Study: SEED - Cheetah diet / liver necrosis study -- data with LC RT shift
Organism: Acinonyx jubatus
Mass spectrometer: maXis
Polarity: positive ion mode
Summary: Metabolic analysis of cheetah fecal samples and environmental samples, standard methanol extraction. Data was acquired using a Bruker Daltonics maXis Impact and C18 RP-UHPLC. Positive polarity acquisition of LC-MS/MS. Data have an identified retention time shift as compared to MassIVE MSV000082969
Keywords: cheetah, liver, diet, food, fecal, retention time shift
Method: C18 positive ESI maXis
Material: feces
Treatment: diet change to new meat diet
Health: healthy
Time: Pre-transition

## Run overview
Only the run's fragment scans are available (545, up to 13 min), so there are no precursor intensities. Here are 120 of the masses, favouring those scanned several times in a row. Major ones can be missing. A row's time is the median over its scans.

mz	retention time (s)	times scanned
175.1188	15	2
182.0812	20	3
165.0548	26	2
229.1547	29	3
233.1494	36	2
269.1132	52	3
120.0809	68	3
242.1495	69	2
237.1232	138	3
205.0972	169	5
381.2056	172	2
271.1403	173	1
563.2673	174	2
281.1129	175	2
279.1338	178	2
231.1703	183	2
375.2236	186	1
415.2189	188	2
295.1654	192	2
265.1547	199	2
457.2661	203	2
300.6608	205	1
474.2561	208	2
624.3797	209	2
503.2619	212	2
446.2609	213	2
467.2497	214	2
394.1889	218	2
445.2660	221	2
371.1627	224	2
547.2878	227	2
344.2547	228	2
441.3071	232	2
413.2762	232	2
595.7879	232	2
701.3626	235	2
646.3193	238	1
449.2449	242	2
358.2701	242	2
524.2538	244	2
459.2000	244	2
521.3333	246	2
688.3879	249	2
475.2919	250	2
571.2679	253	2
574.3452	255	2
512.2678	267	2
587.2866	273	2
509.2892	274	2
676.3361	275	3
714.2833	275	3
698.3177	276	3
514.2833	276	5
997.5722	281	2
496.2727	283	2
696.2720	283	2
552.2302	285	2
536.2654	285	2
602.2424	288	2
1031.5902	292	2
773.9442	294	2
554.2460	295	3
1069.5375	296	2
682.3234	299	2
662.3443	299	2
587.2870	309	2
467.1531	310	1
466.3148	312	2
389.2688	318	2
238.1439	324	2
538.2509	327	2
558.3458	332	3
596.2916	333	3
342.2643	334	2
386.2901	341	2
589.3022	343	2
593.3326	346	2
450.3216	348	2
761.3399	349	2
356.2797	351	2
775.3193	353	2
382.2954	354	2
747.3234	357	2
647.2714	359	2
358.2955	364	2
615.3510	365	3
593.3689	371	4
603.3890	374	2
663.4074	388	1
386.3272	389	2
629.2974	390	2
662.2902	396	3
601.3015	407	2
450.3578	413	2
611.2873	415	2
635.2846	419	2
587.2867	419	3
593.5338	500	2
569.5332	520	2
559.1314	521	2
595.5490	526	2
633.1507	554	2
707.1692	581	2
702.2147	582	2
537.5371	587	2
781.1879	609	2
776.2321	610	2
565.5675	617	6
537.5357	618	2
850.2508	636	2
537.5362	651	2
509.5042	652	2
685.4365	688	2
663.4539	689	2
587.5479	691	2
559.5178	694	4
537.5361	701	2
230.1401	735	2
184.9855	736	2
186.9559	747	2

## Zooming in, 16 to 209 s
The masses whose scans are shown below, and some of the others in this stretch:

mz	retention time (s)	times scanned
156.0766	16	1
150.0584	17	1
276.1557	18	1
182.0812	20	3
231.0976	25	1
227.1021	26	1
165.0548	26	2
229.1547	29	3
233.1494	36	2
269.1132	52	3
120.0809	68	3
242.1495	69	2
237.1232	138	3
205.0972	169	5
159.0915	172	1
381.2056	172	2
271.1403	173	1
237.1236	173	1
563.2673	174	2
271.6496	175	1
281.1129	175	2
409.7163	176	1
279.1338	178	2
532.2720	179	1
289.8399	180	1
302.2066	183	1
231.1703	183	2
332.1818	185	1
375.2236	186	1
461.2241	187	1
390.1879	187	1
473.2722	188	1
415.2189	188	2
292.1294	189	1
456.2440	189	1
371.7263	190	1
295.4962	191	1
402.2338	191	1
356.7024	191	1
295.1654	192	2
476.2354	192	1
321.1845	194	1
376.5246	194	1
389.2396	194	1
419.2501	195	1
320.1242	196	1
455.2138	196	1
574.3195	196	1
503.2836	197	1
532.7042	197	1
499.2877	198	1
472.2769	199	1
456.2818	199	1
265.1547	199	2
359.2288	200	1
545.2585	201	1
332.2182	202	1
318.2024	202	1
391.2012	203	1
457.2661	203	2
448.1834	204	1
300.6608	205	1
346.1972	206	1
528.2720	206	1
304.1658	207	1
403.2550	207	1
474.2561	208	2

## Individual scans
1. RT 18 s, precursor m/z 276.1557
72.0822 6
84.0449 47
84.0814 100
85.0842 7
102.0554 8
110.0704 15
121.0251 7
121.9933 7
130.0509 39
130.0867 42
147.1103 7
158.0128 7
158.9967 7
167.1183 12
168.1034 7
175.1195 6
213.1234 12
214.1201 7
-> Likely NC(CCCCNC(=O)CCC(N)C(=O)O)C(=O)O or a close isomer (C11H21N3O5, [M+H]+). Estimated probability 0.88. Class: Carboxylic acids and derivatives.
Candidates for C11H21N3O5 [M+H]+, with the chance of each: NC(CCCCNC(=O)CCC(N)C(=O)O)C(=O)O: 34% | gamma-Glutamyllysine, NCCCCC(NC(=O)CCC(N)C(=O)O)C(=O)O: 20% | not listed: 46%
Peak assignments: 84.0449 = C4H6NO+ | 84.0814 = C5H10N+ | 102.0554 = C4H8NO2+ | 110.0704 = C5H8N3+ | 121.0251 = C2H5N2O4+ | 130.0509 = C5H8NO3+ | 130.0867 = C6H12NO2+ | 167.1183 = C9H15N2O+ | 213.1234 = C10H17N2O3+ (CH5NO2 lost)

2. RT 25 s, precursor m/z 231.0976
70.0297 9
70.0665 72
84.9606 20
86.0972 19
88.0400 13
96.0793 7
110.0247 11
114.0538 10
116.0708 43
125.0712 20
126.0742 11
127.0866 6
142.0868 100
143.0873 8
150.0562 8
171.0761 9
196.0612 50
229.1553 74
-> [M+H]+ of C9H14N2O5; a weak lead is Aspartyl-proline, NC(CC(=O)O)C(=O)N1CCCC1C(=O)O or something close to it. Estimated probability 0.63. Class: Carboxylic acids and derivatives.
Peak assignments: 70.0297 = C3H4NO+ | 86.0972 = C5H12N+ | 88.0400 = C3H6NO2+ | 110.0247 = C5H4NO2+ | 116.0708 = C5H10NO2+ | 125.0712 = C6H9N2O+ | 127.0866 = C6H11N2O+ | 142.0868 = C7H12NO2+ (C2H3NO3 lost) | 171.0761 = C7H11N2O3+ (C2H4O2 lost) | 196.0612 = C9H10NO4+ (H2O + NH3 lost)

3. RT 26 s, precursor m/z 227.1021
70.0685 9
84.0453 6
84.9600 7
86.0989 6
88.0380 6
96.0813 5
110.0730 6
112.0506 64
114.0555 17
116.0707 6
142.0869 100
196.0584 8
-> Low-mass fragments fit 142.0869 C7H12NO2+, 116.0707 C5H10NO2+, 114.0555 C5H8NO2+, 96.0813 C6H10N+.

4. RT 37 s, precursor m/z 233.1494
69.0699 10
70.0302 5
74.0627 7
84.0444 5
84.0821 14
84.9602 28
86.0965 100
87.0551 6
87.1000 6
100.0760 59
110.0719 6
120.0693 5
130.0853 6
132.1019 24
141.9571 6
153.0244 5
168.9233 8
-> Ion formula C10H21N2O4+; adduct and structure open. Estimated probability 0.93. Class: Carboxylic acids and derivatives. A better scan would help confirm this.
Peak assignments: 69.0699 = C5H9+ | 84.0444 = C4H6NO+ | 86.0965 = C5H12N+ | 87.0551 = C3H7N2O+ | 100.0760 = C5H10NO+ | 132.1019 = C6H14NO2+

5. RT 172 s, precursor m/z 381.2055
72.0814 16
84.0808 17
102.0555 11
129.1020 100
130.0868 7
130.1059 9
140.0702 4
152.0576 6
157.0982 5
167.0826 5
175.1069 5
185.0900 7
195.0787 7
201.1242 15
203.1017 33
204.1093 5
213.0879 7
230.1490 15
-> Low-mass fragments fit 130.0868 C6H12NO2+, 129.1020 C6H13N2O+, 102.0555 C4H8NO2+, 84.0808 C5H10N+, 72.0814 C4H10N+.

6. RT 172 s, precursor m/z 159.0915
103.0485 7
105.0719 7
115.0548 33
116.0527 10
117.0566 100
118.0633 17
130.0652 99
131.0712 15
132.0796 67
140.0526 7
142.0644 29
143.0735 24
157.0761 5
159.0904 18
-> Tentative composition C10H11N2+. Possibly formed in the source. Estimated probability 0.78.
Peak assignments: 115.0548 = C9H7+ (CH4N2 lost) | 117.0566 = C8H7N+• | 130.0652 = C9H8N+ (CH3N lost) | 142.0644 = C10H8N+ (NH3 lost) | 143.0735 = C10H9N+• | 159.0904 = C10H11N2+ (precursor)

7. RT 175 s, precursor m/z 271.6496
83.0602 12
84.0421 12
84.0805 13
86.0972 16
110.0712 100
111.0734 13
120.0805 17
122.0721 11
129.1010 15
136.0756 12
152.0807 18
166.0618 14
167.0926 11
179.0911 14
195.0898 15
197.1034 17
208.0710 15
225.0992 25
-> No annotation.

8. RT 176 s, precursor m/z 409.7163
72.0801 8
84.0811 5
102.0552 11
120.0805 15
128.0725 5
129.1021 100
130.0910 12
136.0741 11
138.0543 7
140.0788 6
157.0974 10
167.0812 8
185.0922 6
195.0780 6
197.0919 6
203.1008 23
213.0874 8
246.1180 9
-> Low-mass fragments fit 157.0974 C7H13N2O2+, 129.1021 C6H13N2O+, 120.0805 C8H10N+, 102.0552 C4H8NO2+, 84.0811 C5H10N+.

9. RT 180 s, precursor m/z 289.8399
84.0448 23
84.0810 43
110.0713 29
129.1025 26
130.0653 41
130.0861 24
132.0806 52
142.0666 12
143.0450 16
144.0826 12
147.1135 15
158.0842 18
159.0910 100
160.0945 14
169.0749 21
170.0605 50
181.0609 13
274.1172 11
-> Low-mass fragments fit 84.0810 C5H10N+, 84.0448 C4H6NO+.

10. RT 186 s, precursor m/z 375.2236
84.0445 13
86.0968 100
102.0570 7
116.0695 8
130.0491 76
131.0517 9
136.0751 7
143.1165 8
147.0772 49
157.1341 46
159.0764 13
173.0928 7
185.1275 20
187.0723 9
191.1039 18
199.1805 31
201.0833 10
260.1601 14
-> Low-mass fragments fit 173.0928 C7H13N2O3+, 159.0764 C6H11N2O3+, 157.1341 C8H17N2O+, 86.0968 C5H12N+, 84.0445 C4H6NO+.

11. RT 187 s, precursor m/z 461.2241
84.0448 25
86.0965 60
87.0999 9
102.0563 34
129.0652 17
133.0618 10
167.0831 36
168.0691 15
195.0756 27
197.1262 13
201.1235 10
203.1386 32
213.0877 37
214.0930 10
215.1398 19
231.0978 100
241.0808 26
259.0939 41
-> Tentative composition C19H33N4O9+. Estimated probability 0.73.
Peak assignments: 84.0448 = C4H6NO+ | 86.0965 = C5H12N+ | 129.0652 = C5H9N2O2+ | 133.0618 = C4H9N2O3+ | 168.0691 = C11H8N2+• | 201.1235 = C9H17N2O3+ | 203.1386 = C9H19N2O3+ | 213.0877 = C9H13N2O4+ | 215.1398 = C10H19N2O3+ | 231.0978 = C9H15N2O5+

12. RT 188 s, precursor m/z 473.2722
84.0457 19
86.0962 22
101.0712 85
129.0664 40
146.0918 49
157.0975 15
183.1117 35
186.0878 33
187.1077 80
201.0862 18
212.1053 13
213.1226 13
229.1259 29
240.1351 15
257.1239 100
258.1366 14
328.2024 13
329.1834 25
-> Ranked ion formulas (unconfirmed): C20H37N6O7+, score 0.08. Low-mass fragments fit 157.0975 C7H13N2O2+, 129.0664 C5H9N2O2+, 101.0712 C4H9N2O+, 86.0962 C5H12N+.

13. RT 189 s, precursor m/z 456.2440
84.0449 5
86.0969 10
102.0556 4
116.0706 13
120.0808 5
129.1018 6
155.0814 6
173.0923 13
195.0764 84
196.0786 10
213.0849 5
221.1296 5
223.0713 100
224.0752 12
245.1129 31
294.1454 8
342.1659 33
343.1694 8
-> Tentative composition C20H34N5O7+. Another ion of the same compound would help confirm this. Estimated probability 0.58.
Peak assignments: 84.0449 = C4H6NO+ | 86.0969 = C5H12N+ | 102.0556 = C4H8NO2+ | 116.0706 = C5H10NO2+ | 120.0808 = C8H10N+ | 129.1018 = C6H13N2O+ | 155.0814 = C7H11N2O2+ | 173.0923 = C7H13N2O3+ | 195.0764 = C9H11N2O3+ | 221.1296 = C12H17N2O2+ | 223.0713 = C10H11N2O4+ | 245.1129 = C10H17N2O5+ | 294.1454 = C14H20N3O4+ | 342.1659 = C15H24N3O6+

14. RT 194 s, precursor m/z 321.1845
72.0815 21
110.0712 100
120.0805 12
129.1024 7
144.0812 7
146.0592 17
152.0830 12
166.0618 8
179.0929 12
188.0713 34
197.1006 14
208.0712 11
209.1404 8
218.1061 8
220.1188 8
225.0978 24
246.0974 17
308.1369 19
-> Low-mass fragments fit 144.0812 C10H10N+, 129.1024 C6H13N2O+, 120.0805 C8H10N+, 110.0712 C5H8N3+.

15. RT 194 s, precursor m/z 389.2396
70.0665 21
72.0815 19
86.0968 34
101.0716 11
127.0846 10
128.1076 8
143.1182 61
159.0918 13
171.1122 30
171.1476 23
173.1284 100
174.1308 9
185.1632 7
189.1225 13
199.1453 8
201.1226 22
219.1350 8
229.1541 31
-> C17H33N4O6+; most likely C17H32N4O6 as [M+H]+. No structure assigned. Estimated probability 0.86.
Peak assignments: 72.0815 = C4H10N+ | 86.0968 = C5H12N+ | 101.0716 = C4H9N2O+ | 128.1076 = C7H14NO+ | 143.1182 = C7H15N2O+ | 159.0918 = C10H11N2+ | 171.1122 = C8H15N2O2+ | 173.1284 = C8H17N2O2+ | 219.1350 = C9H19N2O4+ | 229.1541 = C11H21N2O3+

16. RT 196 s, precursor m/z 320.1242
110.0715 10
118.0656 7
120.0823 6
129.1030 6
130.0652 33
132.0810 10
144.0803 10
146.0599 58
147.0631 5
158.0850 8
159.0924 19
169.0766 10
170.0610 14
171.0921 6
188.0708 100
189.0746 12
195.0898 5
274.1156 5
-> [M+H]+ of C15H17N3O5; a weak lead is aspartyltryptophan, NC(CC(=O)O)C(=O)NC(Cc1c[nH]c2ccccc12)C(=O)O or something close to it. Estimated probability 0.60. Class: Carboxylic acids and derivatives.
Peak assignments: 110.0715 = C5H8N3+ | 118.0656 = C8H8N+ | 129.1030 = C6H13N2O+ | 130.0652 = C9H8N+ | 132.0810 = C9H10N+ | 144.0803 = C10H10N+ | 146.0599 = C9H8NO+ | 159.0924 = C10H11N2+ | 169.0766 = C11H9N2+ | 170.0610 = C11H8NO+ | 171.0921 = C11H11N2+ | 188.0708 = C11H10NO2+

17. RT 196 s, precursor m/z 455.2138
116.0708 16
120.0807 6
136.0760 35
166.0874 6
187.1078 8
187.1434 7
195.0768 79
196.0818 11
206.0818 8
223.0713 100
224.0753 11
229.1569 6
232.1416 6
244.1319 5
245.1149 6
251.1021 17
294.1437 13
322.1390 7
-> Tentative composition C20H31N4O8+. The call may need more than this one scan. Estimated probability 0.58.
Candidates for C20H32N4O9 [M+H-H2O]+, with the chance of each: CC(C)C(NC(=O)C(CCC(=O)O)NC(=O)C(N)CCC(=O)O)C(=O)N1CCCC1C(=O)O (in silico): 10% | not listed: 90%
Peak assignments: 116.0708 = C5H10NO2+ | 120.0807 = C8H10N+ | 136.0760 = C8H10NO+ | 166.0874 = C9H12NO2+ | 187.1078 = C8H15N2O3+ | 187.1434 = C9H19N2O2+ | 195.0768 = C9H11N2O3+ | 206.0818 = C11H12NO3+ | 223.0713 = C10H11N2O4+ | 251.1021 = C12H15N2O4+ | 322.1390 = C15H20N3O5+

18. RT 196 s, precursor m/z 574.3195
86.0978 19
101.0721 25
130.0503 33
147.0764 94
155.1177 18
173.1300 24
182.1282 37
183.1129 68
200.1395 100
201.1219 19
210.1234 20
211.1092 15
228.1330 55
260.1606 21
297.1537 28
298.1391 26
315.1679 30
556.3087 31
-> Tentative composition C24H44N7O9+. Estimated probability 0.56.
Peak assignments: 130.0503 = C5H8NO3+ | 147.0764 = C5H11N2O3+ | 155.1177 = C8H15N2O+ | 182.1282 = C9H16N3O+ | 183.1129 = C9H15N2O2+ | 200.1395 = C9H18N3O2+ | 210.1234 = C10H16N3O2+ | 228.1330 = C8H16N6O2+• | 260.1606 = C11H22N3O4+ | 315.1679 = C15H25NO6+• | 556.3087 = C24H42N7O8+ (H2O lost)

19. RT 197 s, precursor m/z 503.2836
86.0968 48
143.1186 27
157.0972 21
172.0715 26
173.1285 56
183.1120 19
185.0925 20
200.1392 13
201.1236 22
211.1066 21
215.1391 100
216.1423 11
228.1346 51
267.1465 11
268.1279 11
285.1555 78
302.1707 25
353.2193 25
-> Low-mass fragments fit 173.1285 C8H17N2O2+, 172.0715 C6H10N3O3+, 157.0972 C7H13N2O2+, 143.1186 C7H15N2O+, 86.0968 C5H12N+.

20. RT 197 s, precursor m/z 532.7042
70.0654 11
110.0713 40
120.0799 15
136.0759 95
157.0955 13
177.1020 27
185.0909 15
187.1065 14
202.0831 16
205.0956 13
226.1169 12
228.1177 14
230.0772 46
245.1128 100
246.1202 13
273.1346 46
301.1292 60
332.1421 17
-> Low-mass fragments fit 136.0759 C8H10NO+, 110.0713 C5H8N3+, 70.0654 C4H8N+.

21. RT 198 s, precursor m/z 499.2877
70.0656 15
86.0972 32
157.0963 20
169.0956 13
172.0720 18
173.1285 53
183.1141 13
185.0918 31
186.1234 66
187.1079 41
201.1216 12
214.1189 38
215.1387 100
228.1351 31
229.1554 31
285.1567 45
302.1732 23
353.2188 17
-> Tentative composition C22H39N6O7+. Estimated probability 0.55.
Candidates for C22H38N6O7 [M+H]+, with the chance of each: CC(N)C(=O)NC(C)C(=O)NC(C)C(=O)NC(C)C(=O)N1CCCC1C(=O)NC(C(=O)O)C(C)C: 23% | not listed: 77%
Peak assignments: 70.0656 = C4H8N+ | 86.0972 = C5H12N+ | 169.0956 = C6H11N5O+• | 172.0720 = C6H10N3O3+ | 173.1285 = C8H17N2O2+ | 185.0918 = C8H13N2O3+ | 186.1234 = C8H16N3O2+ | 187.1079 = C8H15N2O3+ | 214.1189 = C9H16N3O3+ | 215.1387 = C10H19N2O3+ | 228.1351 = C10H18N3O3+ | 229.1554 = C11H21N2O3+ | 285.1567 = C12H21N4O4+ | 353.2188 = C17H29N4O4+

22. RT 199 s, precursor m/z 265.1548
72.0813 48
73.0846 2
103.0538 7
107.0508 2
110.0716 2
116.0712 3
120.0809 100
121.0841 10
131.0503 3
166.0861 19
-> C14H21N2O3+; most likely C14H20N2O3 as [M+H]+. No structure assigned. Estimated probability 1.00. Class: Carboxylic acids and derivatives.
Candidates for C14H20N2O3 [M+H]+, with the chance of each: Valylphenylalanine, CC(C)C(N)C(=O)NC(Cc1ccccc1)C(=O)O: 10% | not listed: 90%
Peak assignments: 72.0813 = C4H10N+ | 103.0538 = C8H7+ | 120.0809 = C8H10N+ | 166.0861 = C9H12NO2+ (C5H9NO lost)

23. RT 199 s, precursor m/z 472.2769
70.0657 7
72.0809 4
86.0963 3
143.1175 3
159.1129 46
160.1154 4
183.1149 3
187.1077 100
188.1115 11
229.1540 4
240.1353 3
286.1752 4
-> Tentative composition C21H38N5O7+. Estimated probability 0.53.
Peak assignments: 70.0657 = C4H8N+ | 72.0809 = C4H10N+ | 159.1129 = C7H15N2O2+ | 187.1077 = C8H15N2O3+

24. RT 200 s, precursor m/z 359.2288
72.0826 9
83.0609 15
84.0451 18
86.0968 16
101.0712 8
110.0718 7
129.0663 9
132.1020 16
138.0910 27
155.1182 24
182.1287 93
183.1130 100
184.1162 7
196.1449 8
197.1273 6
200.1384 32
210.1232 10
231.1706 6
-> [M+H]+ of C16H30N4O5; a weak lead is Gln-Val-Leu, CC(C)CC(NC(=O)C(NC(=O)C(N)CCC(N)=O)C(C)C)C(=O)O or something close to it. Estimated probability 0.52.
Candidates for C16H30N4O5 [M+H]+, with the chance of each: Gln-Val-Leu, CC(C)CC(NC(=O)C(NC(=O)C(N)CCC(N)=O)C(C)C)C(=O)O: 37% | Gln-Val-Ile, CCC(C)C(NC(=O)C(NC(=O)C(N)CCC(N)=O)C(C)C)C(=O)O: 11% | not listed: 52%
Peak assignments: 83.0609 = C4H7N2+ | 84.0451 = C4H6NO+ | 86.0968 = C5H12N+ | 101.0712 = C4H9N2O+ | 110.0718 = C5H8N3+ | 129.0663 = C5H9N2O2+ | 132.1020 = C6H14NO2+ | 138.0910 = C8H12NO+ | 155.1182 = C8H15N2O+ | 182.1287 = C9H16N3O+ | 183.1130 = C9H15N2O2+ | 196.1449 = C10H18N3O+ | 210.1232 = C10H16N3O2+ | 231.1706 = C11H23N2O3+

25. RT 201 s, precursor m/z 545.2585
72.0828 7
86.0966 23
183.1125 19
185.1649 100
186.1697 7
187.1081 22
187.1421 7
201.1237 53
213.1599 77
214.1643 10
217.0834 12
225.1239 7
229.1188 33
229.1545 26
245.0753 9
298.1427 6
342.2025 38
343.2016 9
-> C25H38N4NaO8+; most likely C25H38N4O8 as [M+Na]+. No structure assigned. Another ion of the same compound would help confirm this. Estimated probability 0.80.
Peak assignments: 86.0966 = C5H12N+ | 183.1125 = C9H15N2O2+ | 185.1649 = C10H21N2O+ | 187.1081 = C8H15N2O3+ | 201.1237 = C9H17N2O3+ | 213.1599 = C11H21N2O2+ | 217.0834 = C11H14NaO3+ | 225.1239 = C11H17N2O3+ | 229.1188 = C10H17N2O4+ | 229.1545 = C11H21N2O3+ | 245.0753 = C7H14N2NaO6+ | 342.2025 = C16H28N3O5+ | 343.2016 = C20H27N2O3+

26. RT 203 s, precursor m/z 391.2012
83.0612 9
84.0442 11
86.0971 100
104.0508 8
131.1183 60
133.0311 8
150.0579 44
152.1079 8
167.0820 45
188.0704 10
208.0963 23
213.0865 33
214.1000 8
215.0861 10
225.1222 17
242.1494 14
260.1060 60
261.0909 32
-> [M+H]+ of C16H30N4O5S; a weak lead is Leu-Gln-Met, CSCCC(NC(=O)C(CCC(N)=O)NC(=O)C(N)CC(C)C)C(=O)O or something close to it. Estimated probability 0.52. Class: Polypeptides.
Candidates for C16H30N4O5S [M+H]+, with the chance of each: Leu-Gln-Met, CSCCC(NC(=O)C(CCC(N)=O)NC(=O)C(N)CC(C)C)C(=O)O: 18% | Ile-Gln-Met, CCC(C)C(N)C(=O)NC(CCC(N)=O)C(=O)NC(CCSC)C(=O)O: 5% | not listed: 77%
Peak assignments: 83.0612 = C4H7N2+ | 84.0442 = C4H6NO+ | 86.0971 = C5H12N+ | 131.1183 = C6H15N2O+ | 133.0311 = C5H9O2S+ | 150.0579 = C5H12NO2S+ | 152.1079 = C9H14NO+ | 167.0820 = C8H11N2O2+ | 188.0704 = C11H10NO2+ | 208.0963 = C11H14NO3+ | 213.0865 = C9H13N2O4+ | 215.0861 = C9H15N2O2S+ | 242.1494 = C11H20N3O3+ | 260.1060 = C10H18N3O3S+ | 261.0909 = C10H17N2O4S+

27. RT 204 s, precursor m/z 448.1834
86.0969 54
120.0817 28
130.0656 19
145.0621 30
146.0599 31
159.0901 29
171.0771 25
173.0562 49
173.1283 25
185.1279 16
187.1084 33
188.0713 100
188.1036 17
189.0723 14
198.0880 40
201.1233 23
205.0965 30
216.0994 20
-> C20H26N5O7+; most likely C20H25N5O7 as [M+H]+. No structure assigned. Estimated probability 0.76.
Peak assignments: 86.0969 = C5H12N+ | 120.0817 = C8H10N+ | 130.0656 = C9H8N+ | 146.0599 = C9H8NO+ | 171.0771 = C7H11N2O3+ | 173.0562 = C6H9N2O4+ | 173.1283 = C8H17N2O2+ | 185.1279 = C9H17N2O2+ | 187.1084 = C8H15N2O3+ | 188.0713 = C11H10NO2+ | 188.1036 = C7H14N3O3+ | 198.0880 = C8H12N3O3+ | 201.1233 = C9H17N2O3+ | 205.0965 = C11H13N2O2+

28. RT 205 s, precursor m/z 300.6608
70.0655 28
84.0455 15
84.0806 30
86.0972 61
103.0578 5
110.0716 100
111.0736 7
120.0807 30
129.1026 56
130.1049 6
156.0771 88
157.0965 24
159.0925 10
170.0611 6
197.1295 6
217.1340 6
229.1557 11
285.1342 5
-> Low-mass fragments fit 84.0806 C5H10N+, 70.0655 C4H8N+.

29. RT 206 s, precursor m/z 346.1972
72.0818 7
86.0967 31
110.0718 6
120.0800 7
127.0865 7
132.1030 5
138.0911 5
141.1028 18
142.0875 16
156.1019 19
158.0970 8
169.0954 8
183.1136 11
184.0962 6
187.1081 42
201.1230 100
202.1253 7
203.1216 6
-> C15H28N3O6+; most likely C15H27N3O6 as [M+H]+. No structure assigned. Estimated probability 0.95.
Candidates for C15H27N3O6 [M+H]+, with the chance of each: Asp-Ile-Val, CCC(C)C(NC(=O)C(N)CC(=O)O)C(=O)NC(C(=O)O)C(C)C: 15% | Asp-Leu-Val, CC(C)CC(NC(=O)C(N)CC(=O)O)C(=O)NC(C(=O)O)C(C)C: 12% | not listed: 73%
Peak assignments: 72.0818 = C4H10N+ | 86.0967 = C5H12N+ | 110.0718 = C5H8N3+ | 120.0800 = C8H10N+ | 127.0865 = C6H11N2O+ | 132.1030 = C6H14NO2+ | 138.0911 = C8H12NO+ | 141.1028 = C7H13N2O+ | 156.1019 = C8H14NO2+ | 158.0970 = C11H12N+ | 183.1136 = C9H15N2O2+ | 184.0962 = C9H14NO3+ | 187.1081 = C8H15N2O3+ | 201.1230 = C9H17N2O3+

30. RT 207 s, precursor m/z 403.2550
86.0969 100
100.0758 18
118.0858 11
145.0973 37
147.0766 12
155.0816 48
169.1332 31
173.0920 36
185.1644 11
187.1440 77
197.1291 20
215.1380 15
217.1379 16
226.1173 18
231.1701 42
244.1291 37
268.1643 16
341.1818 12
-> C18H35N4O6+; most likely C18H34N4O6 as [M+H]+. No structure assigned. A better scan would help confirm this. Estimated probability 0.88.
Peak assignments: 86.0969 = C5H12N+ | 100.0758 = C5H10NO+ | 118.0858 = C5H12NO2+ | 145.0973 = C6H13N2O2+ | 147.0766 = C5H11N2O3+ | 155.0816 = C7H11N2O2+ | 169.1332 = C9H17N2O+ | 173.0920 = C7H13N2O3+ | 185.1644 = C10H21N2O+ | 187.1440 = C9H19N2O2+ | 197.1291 = C10H17N2O2+ | 231.1701 = C11H23N2O3+ | 244.1291 = C10H18N3O4+ | 341.1818 = C15H25N4O5+

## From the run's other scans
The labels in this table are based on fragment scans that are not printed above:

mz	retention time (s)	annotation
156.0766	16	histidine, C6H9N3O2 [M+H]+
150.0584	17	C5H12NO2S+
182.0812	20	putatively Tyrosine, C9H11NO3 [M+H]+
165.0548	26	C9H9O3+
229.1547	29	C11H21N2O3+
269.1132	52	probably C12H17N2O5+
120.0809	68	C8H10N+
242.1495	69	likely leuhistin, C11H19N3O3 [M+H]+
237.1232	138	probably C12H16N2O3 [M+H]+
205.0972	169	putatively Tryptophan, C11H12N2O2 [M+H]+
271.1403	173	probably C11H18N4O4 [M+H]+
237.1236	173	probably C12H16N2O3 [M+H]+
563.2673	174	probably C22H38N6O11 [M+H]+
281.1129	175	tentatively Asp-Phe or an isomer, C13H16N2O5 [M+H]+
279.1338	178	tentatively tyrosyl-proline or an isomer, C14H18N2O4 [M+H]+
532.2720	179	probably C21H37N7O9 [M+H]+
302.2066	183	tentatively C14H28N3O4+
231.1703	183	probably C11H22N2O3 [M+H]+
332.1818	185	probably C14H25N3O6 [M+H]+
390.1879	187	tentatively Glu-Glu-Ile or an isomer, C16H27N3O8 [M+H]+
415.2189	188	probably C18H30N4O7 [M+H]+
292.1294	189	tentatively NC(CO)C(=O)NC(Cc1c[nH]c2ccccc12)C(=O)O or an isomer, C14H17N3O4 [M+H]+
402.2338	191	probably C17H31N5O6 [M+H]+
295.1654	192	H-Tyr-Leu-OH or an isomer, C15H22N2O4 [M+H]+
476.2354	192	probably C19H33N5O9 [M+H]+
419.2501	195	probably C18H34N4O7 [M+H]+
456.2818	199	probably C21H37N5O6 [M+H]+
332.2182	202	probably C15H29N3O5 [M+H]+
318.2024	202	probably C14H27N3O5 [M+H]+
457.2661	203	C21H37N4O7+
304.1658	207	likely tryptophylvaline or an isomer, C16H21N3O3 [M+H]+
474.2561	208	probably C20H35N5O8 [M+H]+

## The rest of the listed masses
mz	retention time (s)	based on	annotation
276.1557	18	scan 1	likely NC(CCCCNC(=O)CCC(N)C(=O)O)C(=O)O or an isomer, C11H21N3O5 [M+H]+
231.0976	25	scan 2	tentatively Aspartyl-proline or an isomer, C9H14N2O5 [M+H]+
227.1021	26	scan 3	not assigned
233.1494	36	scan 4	probably C10H21N2O4+
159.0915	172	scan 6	tentatively C10H11N2+
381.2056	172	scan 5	not assigned
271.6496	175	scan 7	not assigned
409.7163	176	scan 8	not assigned
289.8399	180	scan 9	not assigned
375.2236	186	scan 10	not assigned
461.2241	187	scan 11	tentatively C19H33N4O9+
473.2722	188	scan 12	not assigned
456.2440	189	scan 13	tentatively C20H34N5O7+
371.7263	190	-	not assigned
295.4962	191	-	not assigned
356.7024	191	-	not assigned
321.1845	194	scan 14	not assigned
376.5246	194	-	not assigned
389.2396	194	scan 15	probably C17H32N4O6 [M+H]+
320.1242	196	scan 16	tentatively aspartyltryptophan or an isomer, C15H17N3O5 [M+H]+
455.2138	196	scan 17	tentatively C20H31N4O8+
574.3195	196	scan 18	tentatively C24H44N7O9+
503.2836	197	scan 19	not assigned
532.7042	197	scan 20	not assigned
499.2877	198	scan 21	tentatively C22H39N6O7+
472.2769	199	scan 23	tentatively C21H38N5O7+
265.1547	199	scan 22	probably C14H20N2O3 [M+H]+
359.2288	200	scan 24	tentatively Gln-Val-Leu or an isomer, C16H30N4O5 [M+H]+
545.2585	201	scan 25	probably C25H38N4O8 [M+Na]+
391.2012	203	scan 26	tentatively Leu-Gln-Met or an isomer, C16H30N4O5S [M+H]+
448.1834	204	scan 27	probably C20H25N5O7 [M+H]+
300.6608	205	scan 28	not assigned
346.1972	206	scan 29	probably C15H27N3O6 [M+H]+
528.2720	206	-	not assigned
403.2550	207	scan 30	probably C18H34N4O6 [M+H]+